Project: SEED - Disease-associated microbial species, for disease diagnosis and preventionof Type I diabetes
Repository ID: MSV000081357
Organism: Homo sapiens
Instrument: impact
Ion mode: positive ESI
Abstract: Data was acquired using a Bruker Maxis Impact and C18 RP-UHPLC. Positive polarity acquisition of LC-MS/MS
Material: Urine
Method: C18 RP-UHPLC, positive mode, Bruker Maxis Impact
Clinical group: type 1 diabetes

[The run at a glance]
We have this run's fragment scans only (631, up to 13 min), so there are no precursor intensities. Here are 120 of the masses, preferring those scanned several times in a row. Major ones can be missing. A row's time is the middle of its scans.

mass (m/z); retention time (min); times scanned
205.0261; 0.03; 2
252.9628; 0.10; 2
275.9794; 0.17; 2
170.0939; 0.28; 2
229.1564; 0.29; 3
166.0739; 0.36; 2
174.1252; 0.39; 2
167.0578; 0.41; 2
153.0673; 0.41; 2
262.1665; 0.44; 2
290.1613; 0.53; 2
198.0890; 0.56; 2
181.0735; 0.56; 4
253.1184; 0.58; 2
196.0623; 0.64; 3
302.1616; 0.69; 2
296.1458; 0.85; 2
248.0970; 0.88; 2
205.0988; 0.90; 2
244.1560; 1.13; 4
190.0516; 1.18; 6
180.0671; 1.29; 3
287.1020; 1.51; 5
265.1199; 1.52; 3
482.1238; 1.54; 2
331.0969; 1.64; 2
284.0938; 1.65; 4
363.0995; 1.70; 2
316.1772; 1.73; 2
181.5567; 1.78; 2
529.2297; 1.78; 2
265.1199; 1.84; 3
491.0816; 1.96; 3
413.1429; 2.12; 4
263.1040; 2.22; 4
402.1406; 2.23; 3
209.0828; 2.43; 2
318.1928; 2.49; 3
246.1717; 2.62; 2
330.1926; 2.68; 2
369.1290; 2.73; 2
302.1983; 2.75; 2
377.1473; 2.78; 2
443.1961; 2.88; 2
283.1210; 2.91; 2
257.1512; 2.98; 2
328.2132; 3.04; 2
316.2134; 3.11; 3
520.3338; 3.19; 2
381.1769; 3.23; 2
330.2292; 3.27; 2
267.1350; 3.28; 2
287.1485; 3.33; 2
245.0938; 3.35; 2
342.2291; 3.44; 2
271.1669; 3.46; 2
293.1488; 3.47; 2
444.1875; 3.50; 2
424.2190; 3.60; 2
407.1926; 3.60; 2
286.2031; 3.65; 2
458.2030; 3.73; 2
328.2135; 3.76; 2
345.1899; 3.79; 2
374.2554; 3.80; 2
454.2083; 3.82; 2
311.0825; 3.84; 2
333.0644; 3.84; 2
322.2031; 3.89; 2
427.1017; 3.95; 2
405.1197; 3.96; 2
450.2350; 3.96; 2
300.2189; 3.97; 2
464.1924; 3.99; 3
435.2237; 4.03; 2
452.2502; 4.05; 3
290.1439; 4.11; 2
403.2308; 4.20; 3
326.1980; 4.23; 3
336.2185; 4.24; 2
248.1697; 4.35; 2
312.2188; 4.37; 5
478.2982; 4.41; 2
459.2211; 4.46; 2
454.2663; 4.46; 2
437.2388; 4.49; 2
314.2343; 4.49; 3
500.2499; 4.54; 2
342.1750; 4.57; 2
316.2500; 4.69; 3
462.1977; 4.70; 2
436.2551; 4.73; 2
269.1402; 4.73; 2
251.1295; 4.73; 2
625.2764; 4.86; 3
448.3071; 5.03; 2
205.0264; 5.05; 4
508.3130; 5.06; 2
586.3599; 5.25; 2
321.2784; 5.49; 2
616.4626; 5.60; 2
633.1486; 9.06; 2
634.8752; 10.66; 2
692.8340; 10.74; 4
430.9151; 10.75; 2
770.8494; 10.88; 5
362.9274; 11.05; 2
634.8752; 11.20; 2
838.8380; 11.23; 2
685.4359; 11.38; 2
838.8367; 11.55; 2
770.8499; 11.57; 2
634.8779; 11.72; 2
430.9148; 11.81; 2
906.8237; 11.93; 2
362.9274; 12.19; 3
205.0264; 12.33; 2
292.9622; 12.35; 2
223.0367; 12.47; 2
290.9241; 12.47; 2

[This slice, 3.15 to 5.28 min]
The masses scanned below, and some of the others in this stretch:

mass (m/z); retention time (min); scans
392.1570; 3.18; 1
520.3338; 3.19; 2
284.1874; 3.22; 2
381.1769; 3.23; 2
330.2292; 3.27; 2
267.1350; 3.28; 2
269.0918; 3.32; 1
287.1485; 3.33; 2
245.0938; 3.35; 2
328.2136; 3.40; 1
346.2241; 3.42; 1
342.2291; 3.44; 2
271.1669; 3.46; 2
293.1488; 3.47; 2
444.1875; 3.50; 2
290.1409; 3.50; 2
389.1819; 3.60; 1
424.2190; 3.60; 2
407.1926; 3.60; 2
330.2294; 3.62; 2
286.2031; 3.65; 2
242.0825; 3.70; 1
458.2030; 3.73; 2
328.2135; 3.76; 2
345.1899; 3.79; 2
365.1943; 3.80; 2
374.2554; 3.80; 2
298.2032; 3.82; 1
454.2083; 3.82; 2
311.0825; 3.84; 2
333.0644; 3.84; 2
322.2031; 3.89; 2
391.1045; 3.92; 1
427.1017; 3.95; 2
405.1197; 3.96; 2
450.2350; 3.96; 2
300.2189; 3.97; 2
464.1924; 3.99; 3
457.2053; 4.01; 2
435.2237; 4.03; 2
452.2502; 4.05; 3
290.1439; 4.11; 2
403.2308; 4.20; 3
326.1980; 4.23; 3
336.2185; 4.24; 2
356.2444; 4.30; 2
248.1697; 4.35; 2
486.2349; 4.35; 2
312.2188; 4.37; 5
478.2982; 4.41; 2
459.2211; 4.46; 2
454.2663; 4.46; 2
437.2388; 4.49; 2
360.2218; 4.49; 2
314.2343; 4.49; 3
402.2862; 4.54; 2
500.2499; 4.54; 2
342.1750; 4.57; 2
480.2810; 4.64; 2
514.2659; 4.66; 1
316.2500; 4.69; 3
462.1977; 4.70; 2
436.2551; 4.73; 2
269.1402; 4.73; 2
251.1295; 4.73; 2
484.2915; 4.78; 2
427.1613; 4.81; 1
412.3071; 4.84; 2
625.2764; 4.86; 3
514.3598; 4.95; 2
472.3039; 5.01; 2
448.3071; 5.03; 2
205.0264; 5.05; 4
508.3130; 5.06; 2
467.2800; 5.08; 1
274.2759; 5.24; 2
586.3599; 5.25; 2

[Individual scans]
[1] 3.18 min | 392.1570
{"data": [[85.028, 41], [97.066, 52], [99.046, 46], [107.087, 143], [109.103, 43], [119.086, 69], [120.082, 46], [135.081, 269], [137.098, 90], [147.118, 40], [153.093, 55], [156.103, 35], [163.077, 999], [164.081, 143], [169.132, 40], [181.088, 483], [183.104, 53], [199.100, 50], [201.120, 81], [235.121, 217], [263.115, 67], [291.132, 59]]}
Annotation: C16H26NO10+; most likely C16H22O10 as [M+NH4]+. No structure assigned.
Peak assignments: 263.115 C11H19O7+ | 235.121 C10H19O6+ | 183.104 C10H15O3+ | 181.088 C10H13O3+ | 163.077 C10H11O2+ | 153.093 C9H13O2+ | 147.118 C11H15+ | 137.098 C9H13O+ | 135.081 C9H11O+ | 119.086 C9H11+ | 109.103 C8H13+ | 107.087 C8H11+ | 99.046 C5H7O2+ | 97.066 C6H9O+ | 85.028 C4H5O2+

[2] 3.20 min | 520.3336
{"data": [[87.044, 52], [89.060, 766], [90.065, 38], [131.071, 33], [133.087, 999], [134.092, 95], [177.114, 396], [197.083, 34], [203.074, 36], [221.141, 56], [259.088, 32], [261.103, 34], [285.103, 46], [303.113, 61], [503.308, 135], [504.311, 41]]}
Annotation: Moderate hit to undecaethylene glycol, OCCOCCOCCOCCOCCOCCOCCOCCOCCOCCOCCO; C22H46O12 as [M+NH4]+. The formula is firmer than the structure. Compound class: Organic oxygen compounds / Organooxygen compounds.
Peak assignments: 503.308 C22H47O12+ | 221.141 C10H21O5+ | 177.114 C8H17O4+ | 133.087 C6H13O3+ | 131.071 C6H11O3+ | 89.060 C4H9O2+ | 87.044 C4H7O2+

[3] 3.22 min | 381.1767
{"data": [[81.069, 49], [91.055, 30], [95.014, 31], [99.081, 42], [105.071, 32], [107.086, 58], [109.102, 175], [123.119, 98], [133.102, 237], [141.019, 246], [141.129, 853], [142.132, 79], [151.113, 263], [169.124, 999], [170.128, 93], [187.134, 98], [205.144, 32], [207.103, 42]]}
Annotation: C16H29O10+; most likely C16H28O10 as [M+H]+. No structure assigned.
Peak assignments: 207.103 C12H15O3+ | 187.134 C10H19O3+ | 169.124 C10H17O2+ | 151.113 C10H15O+ | 141.129 C9H17O+ | 141.019 C6H5O4+ | 133.102 C10H13+ | 123.119 C9H15+ | 109.102 C8H13+ | 107.086 C8H11+ | 99.081 C6H11O+ | 81.069 C6H9+

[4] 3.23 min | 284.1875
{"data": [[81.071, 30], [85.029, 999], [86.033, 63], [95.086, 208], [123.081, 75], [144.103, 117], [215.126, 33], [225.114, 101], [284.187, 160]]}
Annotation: [M+H]+ of CAR 8:2, C15H25NO4 (rule-based lipid annotation).
Peak assignments: 284.187 C15H26NO4+ (precursor) | 225.114 C12H17O4+ | 144.103 C7H14NO2+ | 123.081 C8H11O+ | 95.086 C7H11+ | 85.029 C4H5O2+

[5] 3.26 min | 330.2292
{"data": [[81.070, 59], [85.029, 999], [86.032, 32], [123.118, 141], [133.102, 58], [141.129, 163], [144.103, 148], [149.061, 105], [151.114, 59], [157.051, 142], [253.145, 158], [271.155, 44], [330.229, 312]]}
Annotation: [M+H]+ of CAR 10:1;O, C17H31NO5 (rule-based lipid annotation).
Peak assignments: 330.229 C17H32NO5+ (precursor) | 271.155 C14H23O5+ | 253.145 C14H21O4+ | 157.051 C7H9O4+ | 151.114 C10H15O+ | 149.061 C9H9O2+ | 144.103 C7H14NO2+ | 141.129 C9H17O+ | 133.102 C10H13+ | 123.118 C9H15+ | 85.029 C4H5O2+ | 81.070 C6H9+

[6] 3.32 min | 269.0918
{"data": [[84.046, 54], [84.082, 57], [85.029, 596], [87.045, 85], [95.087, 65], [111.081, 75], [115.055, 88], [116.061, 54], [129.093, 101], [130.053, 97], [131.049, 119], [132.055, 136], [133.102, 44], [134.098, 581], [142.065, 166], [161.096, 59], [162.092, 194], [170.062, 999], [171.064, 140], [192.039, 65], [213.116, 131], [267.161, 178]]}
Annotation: Ion formula C13H14N2NaO3+; adduct and structure open. This ion alone may not settle the call.
Peak assignments: 170.062 C11H8NO+ | 162.092 C10H12NO+ | 134.098 C9H12N+ | 115.055 C9H7+ | 111.081 C7H11O+ | 95.087 C7H11+ | 87.045 C4H7O2+ | 85.029 C4H5O2+ | 84.082 C5H10N+ | 84.046 C4H6NO+

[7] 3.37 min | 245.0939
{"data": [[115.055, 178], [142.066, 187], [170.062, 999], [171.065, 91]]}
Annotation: C13H13N2O3+; most likely C13H12N2O3 as [M+H]+. No structure assigned. Likely class: Carboxylic acids and derivatives.
Peak assignments: 170.062 C11H8NO+ | 142.066 C10H8N+ | 115.055 C9H7+

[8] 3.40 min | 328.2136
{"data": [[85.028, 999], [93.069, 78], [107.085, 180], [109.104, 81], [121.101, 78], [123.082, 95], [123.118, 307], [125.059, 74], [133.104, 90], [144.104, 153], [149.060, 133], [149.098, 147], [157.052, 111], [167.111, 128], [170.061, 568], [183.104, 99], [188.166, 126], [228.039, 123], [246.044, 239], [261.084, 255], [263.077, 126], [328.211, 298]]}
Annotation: acylcarnitine; CAR 10:2;O; C17H29NO5; [M+H]+.
Peak assignments: 328.211 C17H30NO5+ (precursor) | 188.166 C10H22NO2+ | 183.104 C10H15O3+ | 170.061 C11H8NO+ | 157.052 C7H9O4+ | 149.098 C10H13O+ | 149.060 C9H9O2+ | 144.104 C7H14NO2+ | 125.059 C7H9O2+ | 123.118 C9H15+ | 123.082 C8H11O+ | 121.101 C9H13+ | 109.104 C8H13+ | 107.085 C8H11+ | 93.069 C7H9+ | 85.028 C4H5O2+

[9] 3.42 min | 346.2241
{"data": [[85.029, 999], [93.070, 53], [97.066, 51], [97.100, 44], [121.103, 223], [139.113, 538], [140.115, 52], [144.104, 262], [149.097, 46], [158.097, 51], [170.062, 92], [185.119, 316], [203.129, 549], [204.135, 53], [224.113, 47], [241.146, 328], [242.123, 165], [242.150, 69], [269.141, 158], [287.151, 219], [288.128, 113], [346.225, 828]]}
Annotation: Fragments are those of a acylcarnitine. Mass fits CAR 10:1;O2, C17H31NO6, as [M+H]+. Only the carbons, unsaturation and extra oxygens of the chain are known.
Peak assignments: 346.225 C17H32NO6+ (precursor) | 287.151 C14H23O6+ | 269.141 C14H21O5+ | 241.146 C13H21O4+ | 224.113 C8H18NO6+ | 203.129 C10H19O4+ | 185.119 C10H17O3+ | 170.062 C11H8NO+ | 158.097 C11H12N+ | 149.097 C10H13O+ | 144.104 C7H14NO2+ | 139.113 C9H15O+ | 121.103 C9H13+ | 97.066 C6H9O+ | 93.070 C7H9+ | 85.029 C4H5O2+

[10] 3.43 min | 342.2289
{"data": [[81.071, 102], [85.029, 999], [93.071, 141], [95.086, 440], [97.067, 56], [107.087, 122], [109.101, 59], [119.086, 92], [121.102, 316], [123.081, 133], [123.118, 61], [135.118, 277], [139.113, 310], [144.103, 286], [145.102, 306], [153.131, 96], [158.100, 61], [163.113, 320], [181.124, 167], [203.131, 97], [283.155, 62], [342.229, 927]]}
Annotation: [M+H]+ of CAR 11:2;O, C18H31NO5 (rule-based lipid annotation).
Peak assignments: 342.229 C18H32NO5+ (precursor) | 283.155 C15H23O5+ | 203.131 C10H19O4+ | 181.124 C11H17O2+ | 163.113 C11H15O+ | 145.102 C11H13+ | 144.103 C7H14NO2+ | 139.113 C9H15O+ | 135.118 C10H15+ | 123.118 C9H15+ | 123.081 C8H11O+ | 121.102 C9H13+ | 119.086 C9H11+ | 109.101 C8H13+ | 107.087 C8H11+ | 97.067 C6H9O+ | 95.086 C7H11+ | 93.071 C7H9+ | 85.029 C4H5O2+ | 81.071 C6H9+

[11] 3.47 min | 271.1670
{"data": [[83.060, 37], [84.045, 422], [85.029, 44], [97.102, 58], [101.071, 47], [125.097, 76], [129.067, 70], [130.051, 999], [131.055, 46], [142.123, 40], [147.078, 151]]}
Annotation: C13H23N2O4+; most likely C13H22N2O4 as [M+H]+. No structure assigned. Likely class: Carboxylic acids and derivatives.
Peak assignments: 147.078 C5H11N2O3+ | 130.051 C5H8NO3+ | 129.067 C5H9N2O2+ | 125.097 C8H13O+ | 101.071 C4H9N2O+ | 97.102 C7H13+ | 85.029 C4H5O2+ | 84.045 C4H6NO+

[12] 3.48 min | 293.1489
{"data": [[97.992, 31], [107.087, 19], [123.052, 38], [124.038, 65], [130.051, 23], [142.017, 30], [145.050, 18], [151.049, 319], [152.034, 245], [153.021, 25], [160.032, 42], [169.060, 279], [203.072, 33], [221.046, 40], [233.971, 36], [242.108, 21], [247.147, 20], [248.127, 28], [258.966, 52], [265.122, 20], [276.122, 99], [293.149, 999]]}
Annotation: Comes out with scan 11, and the two masses fit one molecule, C13H22N2O4, as [M+H]+ there and [M+Na]+ here. So this ion is probably C13H22N2NaO4+.
Peak assignments: 293.149 C13H22N2NaO4+ (precursor) | 276.122 C13H19NNaO4+ | 248.127 C12H19NNaO3+ | 169.060 C5H10N2NaO3+ | 153.021 C7H5O4+ | 151.049 C5H8N2NaO2+ | 130.051 C5H8NO3+ | 124.038 C4H7NNaO2+ | 123.052 C4H8N2NaO+ | 107.087 C8H11+

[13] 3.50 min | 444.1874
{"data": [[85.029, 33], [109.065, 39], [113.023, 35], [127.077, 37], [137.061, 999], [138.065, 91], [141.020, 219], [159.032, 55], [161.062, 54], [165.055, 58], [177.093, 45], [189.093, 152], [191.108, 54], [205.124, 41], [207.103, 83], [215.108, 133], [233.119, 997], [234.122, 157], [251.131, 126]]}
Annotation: C20H30NO10+; most likely C20H26O10 as [M+NH4]+. No structure assigned. Likely class: Organooxygen compounds.
Candidates for C20H26O10 [M+NH4]+, with the chance of each: delta-CEHC glucuronide, Cc1cc(OC2OC(C(=O)O)C(O)C(O)C2O)cc2c1OC(C)(CCC(=O)O)CC2, p=13% | other, p=87%
Peak assignments: 251.131 C14H19O4+ | 233.119 C14H17O3+ | 215.108 C14H15O2+ | 207.103 C12H15O3+ | 205.124 C13H17O2+ | 191.108 C12H15O2+ | 189.093 C12H13O2+ | 177.093 C11H13O2+ | 165.055 C9H9O3+ | 161.062 C10H9O2+ | 159.032 C6H7O5+ | 141.020 C6H5O4+ | 137.061 C8H9O2+

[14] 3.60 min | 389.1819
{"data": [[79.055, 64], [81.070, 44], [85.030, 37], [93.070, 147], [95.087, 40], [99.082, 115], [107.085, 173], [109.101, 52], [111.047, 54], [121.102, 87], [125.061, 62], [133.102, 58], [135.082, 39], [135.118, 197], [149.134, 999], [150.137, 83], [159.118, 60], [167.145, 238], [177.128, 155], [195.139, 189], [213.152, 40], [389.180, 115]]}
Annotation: Ion formula C18H29O9+; adduct and structure open.
Peak assignments: 389.180 C18H29O9+ (precursor) | 213.152 C12H21O3+ | 195.139 C12H19O2+ | 177.128 C12H17O+ | 167.145 C11H19O+ | 159.118 C12H15+ | 149.134 C11H17+ | 135.118 C10H15+ | 133.102 C10H13+ | 125.061 C7H9O2+ | 121.102 C9H13+ | 109.101 C8H13+ | 107.085 C8H11+ | 99.082 C6H11O+ | 95.087 C7H11+ | 93.070 C7H9+ | 81.070 C6H9+ | 79.055 C6H7+

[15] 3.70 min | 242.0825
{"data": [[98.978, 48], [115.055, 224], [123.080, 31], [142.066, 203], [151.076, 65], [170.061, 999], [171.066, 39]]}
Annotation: C14H12NO3+; most likely C14H11NO3 as [M+H]+. No structure assigned.
Peak assignments: 170.061 C11H8NO+ | 142.066 C10H8N+ | 115.055 C9H7+

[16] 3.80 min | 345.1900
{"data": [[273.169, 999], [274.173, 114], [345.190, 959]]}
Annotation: C15H30NaO7+; most likely C15H30O7 as [M+Na]+. No structure assigned.
Candidates for C15H30O7 [M+Na]+, with the chance of each: CC(O)COC(C)COC(C)COC(C)COCCC(=O)O, p=22% | CC(O)COC(C)COC(C)COC(C)COC(C)C(=O)O (in silico), p=12% | CCCCOCCOCCOCCOCCOCCC(=O)O, p=7% | other, p=59%

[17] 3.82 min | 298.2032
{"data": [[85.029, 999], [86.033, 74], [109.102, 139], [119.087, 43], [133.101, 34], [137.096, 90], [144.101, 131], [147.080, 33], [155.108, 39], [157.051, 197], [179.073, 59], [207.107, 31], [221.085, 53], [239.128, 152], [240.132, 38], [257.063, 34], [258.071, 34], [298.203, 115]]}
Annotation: Ion formula C16H28NO4+; adduct and structure open. Likely class: Fatty Acyls.
Peak assignments: 298.203 C16H28NO4+ (precursor) | 239.128 C13H19O4+ | 157.051 C7H9O4+ | 137.096 C9H13O+ | 119.087 C9H11+ | 109.102 C8H13+ | 85.029 C4H5O2+

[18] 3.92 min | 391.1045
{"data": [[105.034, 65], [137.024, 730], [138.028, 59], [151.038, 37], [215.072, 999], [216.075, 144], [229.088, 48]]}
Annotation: C19H19O9+; most likely C19H18O9 as [M+H]+. No structure assigned. Likely class: Organooxygen compounds.
Peak assignments: 229.088 C14H13O3+ | 215.072 C13H11O3+ | 137.024 C7H5O3+ | 105.034 C7H5O+

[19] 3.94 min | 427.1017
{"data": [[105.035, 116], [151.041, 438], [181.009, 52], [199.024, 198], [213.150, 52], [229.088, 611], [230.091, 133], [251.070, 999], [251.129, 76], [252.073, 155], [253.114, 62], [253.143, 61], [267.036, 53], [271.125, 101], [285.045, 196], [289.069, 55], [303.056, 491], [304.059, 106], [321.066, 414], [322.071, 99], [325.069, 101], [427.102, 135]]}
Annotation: C20H20NaO9+; most likely C20H20O9 as [M+Na]+. No structure assigned.
Candidates for C20H20O9 [M+Na]+, with the chance of each: COc1ccc(C(=O)c2ccccc2)c(OC2OC(C(=O)O)C(O)C(O)C2O)c1 (in silico), p=15% | other, p=85%
Peak assignments: 427.102 C20H20NaO9+ (precursor) | 325.069 C16H14NaO6+ | 321.066 C15H13O8+ | 289.069 C13H14NaO6+ | 251.070 C14H12NaO3+ | 151.041 C8H7O3+ | 105.035 C7H5O+

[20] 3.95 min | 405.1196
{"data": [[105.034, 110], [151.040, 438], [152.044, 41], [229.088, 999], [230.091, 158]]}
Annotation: Elutes with scan 19, and together they fit one molecule, C20H20O9, as [M+Na]+ there and [M+H]+ here. So this ion is probably C20H21O9+.
Candidates for C20H20O9 [M+H]+, with the chance of each: COc1ccc(C(=O)c2ccccc2)c(OC2OC(C(=O)O)C(O)C(O)C2O)c1 (in silico), p=20% | other, p=80%
Peak assignments: 229.088 C14H13O3+ | 151.040 C8H7O3+ | 105.034 C7H5O+

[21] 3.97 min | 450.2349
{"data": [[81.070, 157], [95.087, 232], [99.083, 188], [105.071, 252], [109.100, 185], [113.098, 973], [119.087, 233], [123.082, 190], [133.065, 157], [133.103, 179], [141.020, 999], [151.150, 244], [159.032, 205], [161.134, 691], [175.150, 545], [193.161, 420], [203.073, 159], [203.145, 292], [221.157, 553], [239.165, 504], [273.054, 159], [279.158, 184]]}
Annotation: Ion formula C20H36NO10+; adduct and structure open.
Peak assignments: 239.165 C14H23O3+ | 221.157 C14H21O2+ | 203.145 C14H19O+ | 203.073 C12H11O3+ | 193.161 C13H21O+ | 175.150 C13H19+ | 161.134 C12H17+ | 151.150 C11H19+ | 141.020 C6H5O4+ | 133.103 C10H13+ | 133.065 C9H9O+ | 123.082 C8H11O+ | 119.087 C9H11+ | 113.098 C7H13O+ | 109.100 C8H13+ | 105.071 C8H9+ | 95.087 C7H11+ | 81.070 C6H9+

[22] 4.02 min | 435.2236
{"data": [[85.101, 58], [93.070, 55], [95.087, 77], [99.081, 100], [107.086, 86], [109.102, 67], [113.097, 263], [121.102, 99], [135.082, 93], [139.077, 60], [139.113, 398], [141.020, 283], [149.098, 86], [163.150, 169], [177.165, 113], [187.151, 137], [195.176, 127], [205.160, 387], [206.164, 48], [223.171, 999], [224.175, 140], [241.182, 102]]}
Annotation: C20H35O10+; most likely C20H34O10 as [M+H]+. No structure assigned. Likely class: Fatty Acyls.
Peak assignments: 241.182 C14H25O3+ | 223.171 C14H23O2+ | 205.160 C14H21O+ | 195.176 C13H23O+ | 187.151 C14H19+ | 177.165 C13H21+ | 163.150 C12H19+ | 149.098 C10H13O+ | 141.020 C6H5O4+ | 139.113 C9H15O+ | 139.077 C8H11O2+ | 135.082 C9H11O+ | 121.102 C9H13+ | 113.097 C7H13O+ | 109.102 C8H13+ | 107.086 C8H11+ | 99.081 C6H11O+ | 95.087 C7H11+ | 93.070 C7H9+ | 85.101 C6H13+

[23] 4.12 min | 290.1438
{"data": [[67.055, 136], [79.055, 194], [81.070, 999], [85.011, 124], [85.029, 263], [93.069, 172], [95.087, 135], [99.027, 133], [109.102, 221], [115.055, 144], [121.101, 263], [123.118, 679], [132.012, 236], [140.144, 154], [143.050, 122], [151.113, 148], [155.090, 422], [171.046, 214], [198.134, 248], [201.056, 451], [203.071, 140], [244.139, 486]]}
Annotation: C13H24NO4S+; most likely C13H23NO4S as [M+H]+. No structure assigned. Likely class: Carboxylic acids and derivatives.
Peak assignments: 244.139 C12H22NO2S+ | 198.134 C11H20NS+ | 155.090 C9H15S+ | 151.113 C10H15O+ | 143.050 C10H7O+ | 140.144 C9H18N+ | 132.012 C4H6NO2S+ | 123.118 C9H15+ | 121.101 C9H13+ | 115.055 C9H7+ | 109.102 C8H13+ | 99.027 C5H7S+ | 95.087 C7H11+ | 93.069 C7H9+ | 85.029 C4H5O2+ | 85.011 C4H5S+ | 81.070 C6H9+ | 79.055 C6H7+ | 67.055 C5H7+

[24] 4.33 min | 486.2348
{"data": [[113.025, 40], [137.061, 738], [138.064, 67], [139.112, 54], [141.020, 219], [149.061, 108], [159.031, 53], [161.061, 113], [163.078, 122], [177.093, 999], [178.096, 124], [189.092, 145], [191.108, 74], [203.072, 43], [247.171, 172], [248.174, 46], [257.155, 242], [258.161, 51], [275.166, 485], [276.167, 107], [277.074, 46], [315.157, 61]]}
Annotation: C23H36NO10+; most likely C23H32O10 as [M+NH4]+. No structure assigned.
Peak assignments: 275.166 C17H23O3+ | 257.155 C17H21O2+ | 247.171 C16H23O2+ | 203.072 C12H11O3+ | 191.108 C12H15O2+ | 189.092 C12H13O2+ | 177.093 C11H13O2+ | 163.078 C10H11O2+ | 161.061 C10H9O2+ | 159.031 C6H7O5+ | 149.061 C9H9O2+ | 141.020 C6H5O4+ | 139.112 C9H15O+ | 137.061 C8H9O2+

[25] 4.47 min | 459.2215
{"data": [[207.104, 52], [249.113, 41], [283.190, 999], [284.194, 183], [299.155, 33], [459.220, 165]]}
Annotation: C20H36NaO10+; most likely C20H36O10 as [M+Na]+. No structure assigned. Likely class: Fatty Acyls.
Peak assignments: 459.220 C20H36NaO10+ (precursor) | 283.190 C14H28NaO4+ | 207.104 C12H15O3+

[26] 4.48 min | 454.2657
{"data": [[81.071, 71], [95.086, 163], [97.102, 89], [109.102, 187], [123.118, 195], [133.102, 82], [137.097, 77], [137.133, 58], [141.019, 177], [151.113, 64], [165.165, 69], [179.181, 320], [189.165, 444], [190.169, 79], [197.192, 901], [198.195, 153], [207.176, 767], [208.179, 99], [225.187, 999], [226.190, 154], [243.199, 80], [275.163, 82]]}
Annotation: Elutes with scan 25, and together they fit one molecule, C20H36O10, as [M+Na]+ there and [M+NH4]+ here. That would make the ion C20H40NO10+.
Peak assignments: 243.199 C14H27O3+ | 225.187 C14H25O2+ | 207.176 C14H23O+ | 197.192 C13H25O+ | 189.165 C14H21+ | 179.181 C13H23+ | 165.165 C12H21+ | 151.113 C10H15O+ | 141.019 C6H5O4+ | 137.133 C10H17+ | 137.097 C9H13O+ | 133.102 C10H13+ | 123.118 C9H15+ | 109.102 C8H13+ | 97.102 C7H13+ | 95.086 C7H11+ | 81.071 C6H9+

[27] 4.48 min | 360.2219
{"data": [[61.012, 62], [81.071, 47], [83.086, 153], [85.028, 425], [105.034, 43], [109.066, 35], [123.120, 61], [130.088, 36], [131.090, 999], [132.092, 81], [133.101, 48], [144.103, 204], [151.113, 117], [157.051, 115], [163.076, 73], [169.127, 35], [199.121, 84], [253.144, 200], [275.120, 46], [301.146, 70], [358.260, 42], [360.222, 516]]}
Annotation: Ranked ion formulas (unconfirmed): C18H34NO4S+ 0.70. If right, neutral C18H33NO4S, [M+H]+. If C18H34NO4S+: assigned product ions: 253.144 C14H21O4+, 163.076 C10H11O2+, 157.051 C7H9O4+, 151.113 C10H15O+, 144.103 C7H14NO2+, 133.101 C10H13+, 131.090 C7H15S+, 123.120 C9H15+, 105.034 C7H5O+, 85.028 C4H5O2+, 83.086 C6H11+, 81.071 C6H9+, 61.012 C2H5S+.

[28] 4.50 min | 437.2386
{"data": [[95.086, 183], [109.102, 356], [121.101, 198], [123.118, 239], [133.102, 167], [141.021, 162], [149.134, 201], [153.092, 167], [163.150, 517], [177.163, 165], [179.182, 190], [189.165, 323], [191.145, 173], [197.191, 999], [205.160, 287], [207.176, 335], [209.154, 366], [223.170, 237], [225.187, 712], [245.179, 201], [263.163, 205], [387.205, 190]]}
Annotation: Comes out with scan 25, and the two masses fit one molecule, C20H36O10, as [M+Na]+ there and [M+H]+ here. That would make the ion C20H37O10+.
Peak assignments: 387.205 C19H31O8+ | 245.179 C13H25O4+ | 225.187 C14H25O2+ | 223.170 C14H23O2+ | 209.154 C13H21O2+ | 207.176 C14H23O+ | 205.160 C14H21O+ | 197.191 C13H25O+ | 191.145 C13H19O+ | 189.165 C14H21+ | 179.182 C13H23+ | 177.163 C13H21+ | 163.150 C12H19+ | 153.092 C9H13O2+ | 149.134 C11H17+ | 141.021 C6H5O4+ | 133.102 C10H13+ | 123.118 C9H15+ | 121.101 C9H13+ | 109.102 C8H13+ | 95.086 C7H11+

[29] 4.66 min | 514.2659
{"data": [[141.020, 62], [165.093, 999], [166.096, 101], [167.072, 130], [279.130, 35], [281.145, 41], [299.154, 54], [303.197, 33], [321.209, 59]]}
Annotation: C25H40NO10+; most likely C25H36O10 as [M+NH4]+. No structure assigned.
Candidates for C25H36O10 [M+NH4]+, with the chance of each: alpha-CMBHC glucuronide, Cc1c(C)c2c(c(C)c1OC1OC(C(=O)O)C(O)C(O)C1O)CCC(C)(CCCC(C)C(=O)O)O2, p=19% | other, p=81%
Peak assignments: 321.209 C19H29O4+ | 299.154 C15H23O6+ | 167.072 C9H11O3+ | 165.093 C10H13O2+ | 141.020 C6H5O4+

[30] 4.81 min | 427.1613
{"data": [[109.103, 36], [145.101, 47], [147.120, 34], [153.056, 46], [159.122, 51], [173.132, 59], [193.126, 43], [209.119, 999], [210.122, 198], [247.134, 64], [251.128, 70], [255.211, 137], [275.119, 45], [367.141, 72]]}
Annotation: Ion formula C20H27O10+; adduct and structure open.
Peak assignments: 367.141 C18H23O8+ | 251.128 C14H19O4+ | 247.134 C15H19O3+ | 209.119 C12H17O3+ | 193.126 C12H17O2+ | 173.132 C13H17+ | 153.056 C8H9O3+ | 145.101 C11H13+

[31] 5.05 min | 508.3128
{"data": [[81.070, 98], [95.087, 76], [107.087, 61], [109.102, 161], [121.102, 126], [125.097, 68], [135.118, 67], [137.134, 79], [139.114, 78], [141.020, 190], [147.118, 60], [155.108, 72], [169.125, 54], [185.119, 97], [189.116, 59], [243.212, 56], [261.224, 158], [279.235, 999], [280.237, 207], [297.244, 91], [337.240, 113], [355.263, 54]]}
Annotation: C24H46NO10+; most likely C24H42O10 as [M+NH4]+. No structure assigned. Likely class: Fatty Acyls.
Candidates for C24H42O10 [M+NH4]+, with the chance of each: 12-Hydroxy-13-O-glucuronoside-octadec-9Z-enoate, CCCCCC(O)C(CC=CCCCCCCCC(=O)O)OC1OC(C(=O)O)C(O)C(O)C1O, p=10% | 9-Hydroxy-10-O-glucuronoside-12Z-octadecenoate, CCCCCC=CCC(OC1OC(C(=O)O)C(O)C(O)C1O)C(O)CCCCCCCC(=O)O, p=8% | 12-O-Glucuronoside-13-hydroxyoctadec-9Z-enoate, CCCCCC(OC1OC(C(=O)O)C(O)C(O)C1O)C(O)CC=CCCCCCCCC(=O)O, p=8% | 10-Hydroxy-octadec-12Z-enoate-9-glucuronide, CCCCCC=CCC(O)C(CCCCCCCC(=O)O)OC1OC(C(=O)O)C(O)C(O)C1O, p=7% | other, p=67%
Peak assignments: 297.244 C18H33O3+ | 279.235 C18H31O2+ | 261.224 C18H29O+ | 243.212 C18H27+ | 185.119 C10H17O3+ | 169.125 C10H17O2+ | 155.108 C9H15O2+ | 147.118 C11H15+ | 141.020 C6H5O4+ | 139.114 C9H15O+ | 137.134 C10H17+ | 135.118 C10H15+ | 125.097 C8H13O+ | 121.102 C9H13+ | 109.102 C8H13+ | 107.087 C8H11+ | 95.087 C7H11+ | 81.070 C6H9+

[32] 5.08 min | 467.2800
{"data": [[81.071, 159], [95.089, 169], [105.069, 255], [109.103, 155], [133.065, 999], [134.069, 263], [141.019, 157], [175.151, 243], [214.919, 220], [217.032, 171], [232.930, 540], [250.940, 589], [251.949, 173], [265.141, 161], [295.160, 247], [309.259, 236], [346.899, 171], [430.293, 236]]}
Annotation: Small ions: 109.103 C8H13+, 81.071 C6H9+.

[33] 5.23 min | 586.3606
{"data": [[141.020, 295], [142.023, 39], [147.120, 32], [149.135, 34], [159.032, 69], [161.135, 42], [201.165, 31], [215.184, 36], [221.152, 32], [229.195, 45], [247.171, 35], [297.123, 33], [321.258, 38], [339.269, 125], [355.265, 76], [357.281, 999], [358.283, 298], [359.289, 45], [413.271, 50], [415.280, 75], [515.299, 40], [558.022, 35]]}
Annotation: C30H52NO10+; most likely C30H48O10 as [M+NH4]+. No structure assigned. Likely class: Steroids and steroid derivatives.
Candidates for C30H48O10 [M+NH4]+, with the chance of each: CC(CCC(=O)O)C1CCC2C3C(O)CC4CC(OC5OC(C(=O)O)C(O)C(O)C5O)CCC4(C)C3CCC12C, p=14% | chenodeoxycholoyl-24-O-(beta-glucuronate), CC(CCC(=O)OC1OC(C(=O)O)C(O)C(O)C1O)C1CCC2C3C(O)CC4CC(O)CCC4(C)C3CCC12C, p=11% | hyodeoxycholate 6-O-(beta-glucuronate), CC(CCC(=O)O)C1CCC2C3CC(OC4OC(C(=O)O)C(O)C(O)C4O)C4CC(O)CCC4(C)C3CCC12C, p=6% | deoxycholic acid 3-glucuronide, CC(CCC(=O)O)C1CCC2C3CCC4CC(OC5OC(C(=O)O)C(O)C(O)C5O)CCC4(C)C3CC(O)C12C, p=5% | other, p=64%
Peak assignments: 357.281 C24H37O2+ | 229.195 C17H25+ | 161.135 C12H17+ | 141.020 C6H5O4+

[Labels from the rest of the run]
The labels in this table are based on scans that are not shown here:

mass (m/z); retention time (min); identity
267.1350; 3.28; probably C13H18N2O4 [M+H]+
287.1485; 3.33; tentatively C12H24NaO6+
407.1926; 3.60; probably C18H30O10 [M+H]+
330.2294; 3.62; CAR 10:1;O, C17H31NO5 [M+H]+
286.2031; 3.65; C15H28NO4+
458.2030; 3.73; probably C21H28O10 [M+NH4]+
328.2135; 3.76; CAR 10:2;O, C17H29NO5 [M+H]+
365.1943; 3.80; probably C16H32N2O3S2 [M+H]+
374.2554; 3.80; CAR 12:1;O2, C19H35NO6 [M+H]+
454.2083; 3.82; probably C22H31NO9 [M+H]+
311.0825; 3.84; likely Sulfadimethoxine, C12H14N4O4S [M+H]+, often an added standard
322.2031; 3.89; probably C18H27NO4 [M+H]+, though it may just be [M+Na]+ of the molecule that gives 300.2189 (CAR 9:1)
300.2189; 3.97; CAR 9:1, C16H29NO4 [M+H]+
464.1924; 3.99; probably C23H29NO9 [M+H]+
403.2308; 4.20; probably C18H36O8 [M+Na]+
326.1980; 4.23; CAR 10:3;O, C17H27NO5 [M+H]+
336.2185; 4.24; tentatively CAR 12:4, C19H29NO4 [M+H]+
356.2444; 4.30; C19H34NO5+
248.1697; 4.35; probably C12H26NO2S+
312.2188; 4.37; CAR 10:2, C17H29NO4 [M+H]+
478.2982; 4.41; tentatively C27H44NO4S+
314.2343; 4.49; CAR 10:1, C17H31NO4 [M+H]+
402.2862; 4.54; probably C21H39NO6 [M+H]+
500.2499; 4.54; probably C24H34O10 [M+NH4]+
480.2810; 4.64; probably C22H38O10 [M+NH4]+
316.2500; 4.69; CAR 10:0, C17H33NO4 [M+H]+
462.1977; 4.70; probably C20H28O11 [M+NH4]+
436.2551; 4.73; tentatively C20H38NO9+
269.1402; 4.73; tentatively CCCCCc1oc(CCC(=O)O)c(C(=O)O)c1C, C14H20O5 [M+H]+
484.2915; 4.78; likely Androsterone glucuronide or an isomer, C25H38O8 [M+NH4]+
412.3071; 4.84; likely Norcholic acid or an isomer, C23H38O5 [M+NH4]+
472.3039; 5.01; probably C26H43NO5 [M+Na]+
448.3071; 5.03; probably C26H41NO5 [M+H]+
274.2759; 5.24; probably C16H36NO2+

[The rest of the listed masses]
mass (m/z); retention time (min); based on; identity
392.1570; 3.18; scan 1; probably C16H22O10 [M+NH4]+
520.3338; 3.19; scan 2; tentatively undecaethylene glycol or an isomer, C22H46O12 [M+NH4]+, usually a lab contaminant
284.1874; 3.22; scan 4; CAR 8:2, C15H25NO4 [M+H]+
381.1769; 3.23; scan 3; probably C16H28O10 [M+H]+
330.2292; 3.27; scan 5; CAR 10:1;O, C17H31NO5 [M+H]+
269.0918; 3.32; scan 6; probably C13H14N2NaO3+
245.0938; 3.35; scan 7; probably C13H12N2O3 [M+H]+
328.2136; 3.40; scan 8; CAR 10:2;O, C17H29NO5 [M+H]+
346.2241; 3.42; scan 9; CAR 10:1;O2, C17H31NO6 [M+H]+
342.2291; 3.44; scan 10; CAR 11:2;O, C18H31NO5 [M+H]+
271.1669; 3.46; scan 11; probably C13H22N2O4 [M+H]+
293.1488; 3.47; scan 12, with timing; probably [M+Na]+ of the molecule that gives 271.1669 (C13H22N2O4)
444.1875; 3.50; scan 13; probably C20H26O10 [M+NH4]+
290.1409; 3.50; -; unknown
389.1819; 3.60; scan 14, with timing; probably [M+H-H2O]+ of the molecule that gives 407.1926 (C18H30O10)
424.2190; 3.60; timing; probably [M+NH4]+ of the molecule that gives 407.1926 (C18H30O10)
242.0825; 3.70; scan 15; probably C14H11NO3 [M+H]+
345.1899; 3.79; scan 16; probably C15H30O7 [M+Na]+
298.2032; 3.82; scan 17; C16H28NO4+
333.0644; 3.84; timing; probably [M+Na]+ of the molecule that gives 311.0825 (likely Sulfadimethoxine), often an added standard
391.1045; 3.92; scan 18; probably C19H18O9 [M+H]+
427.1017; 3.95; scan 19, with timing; probably [M+Na]+ of the molecule that gives 405.1197 (C20H20O9)
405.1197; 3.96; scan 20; probably C20H20O9 [M+H]+
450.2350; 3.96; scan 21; C20H36NO10+
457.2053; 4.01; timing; probably [M+Na]+ of the molecule that gives 435.2237 (C20H34O10)
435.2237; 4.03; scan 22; probably C20H34O10 [M+H]+
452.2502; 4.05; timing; probably [M+NH4]+ of the molecule that gives 435.2237 (C20H34O10)
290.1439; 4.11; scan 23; probably C13H23NO4S [M+H]+
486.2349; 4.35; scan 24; probably C23H32O10 [M+NH4]+
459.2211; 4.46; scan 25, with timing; probably [M+Na]+ of the molecule that gives 437.2388 (C20H36O10)
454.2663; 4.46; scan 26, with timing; probably [M+NH4]+ of the molecule that gives 437.2388 (C20H36O10)
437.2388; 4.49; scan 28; probably C20H36O10 [M+H]+
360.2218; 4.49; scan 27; unknown
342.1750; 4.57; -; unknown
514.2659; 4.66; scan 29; probably C25H36O10 [M+NH4]+
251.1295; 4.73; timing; probably [M+H-H2O]+ of the molecule that gives 269.1402 (tentatively CCCCCc1oc(CCC(=O)O)c(C(=O)O)c1C)
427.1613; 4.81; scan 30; C20H27O10+
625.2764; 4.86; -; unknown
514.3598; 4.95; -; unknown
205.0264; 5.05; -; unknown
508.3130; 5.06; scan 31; probably C24H42O10 [M+NH4]+
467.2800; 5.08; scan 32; unknown
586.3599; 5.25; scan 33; probably C30H48O10 [M+NH4]+

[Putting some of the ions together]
- At 3.46 min, 2 masses probably come from one molecule, C13H22N2O4: 271.1669 [M+H]+ and 293.1488 [M+Na]+.
- At 3.60 min, 3 masses probably come from one molecule, C18H30O10: 407.1926 [M+H]+, 424.2190 [M+NH4]+ and 389.1819 [M+H-H2O]+.
- At 3.84 min, 2 masses probably come from one molecule, likely Sulfadimethoxine (C12H14N4O4S), often an added standard: 311.0825 [M+H]+ and 333.0644 [M+Na]+.
- At 3.96 min, 2 masses probably come from one molecule, C20H20O9: 405.1197 [M+H]+ and 427.1017 [M+Na]+.
- At 4.03 min, 3 masses probably come from one molecule, C20H34O10: 435.2237 [M+H]+, 457.2053 [M+Na]+ and 452.2502 [M+NH4]+.
- At 4.49 min, 3 masses probably come from one molecule, C20H36O10: 437.2388 [M+H]+, 459.2211 [M+Na]+ and 454.2663 [M+NH4]+.
- At 4.73 min, 2 masses probably come from one molecule, tentatively CCCCCc1oc(CCC(=O)O)c(C(=O)O)c1C (C14H20O5): 269.1402 [M+H]+ and 251.1295 [M+H-H2O]+.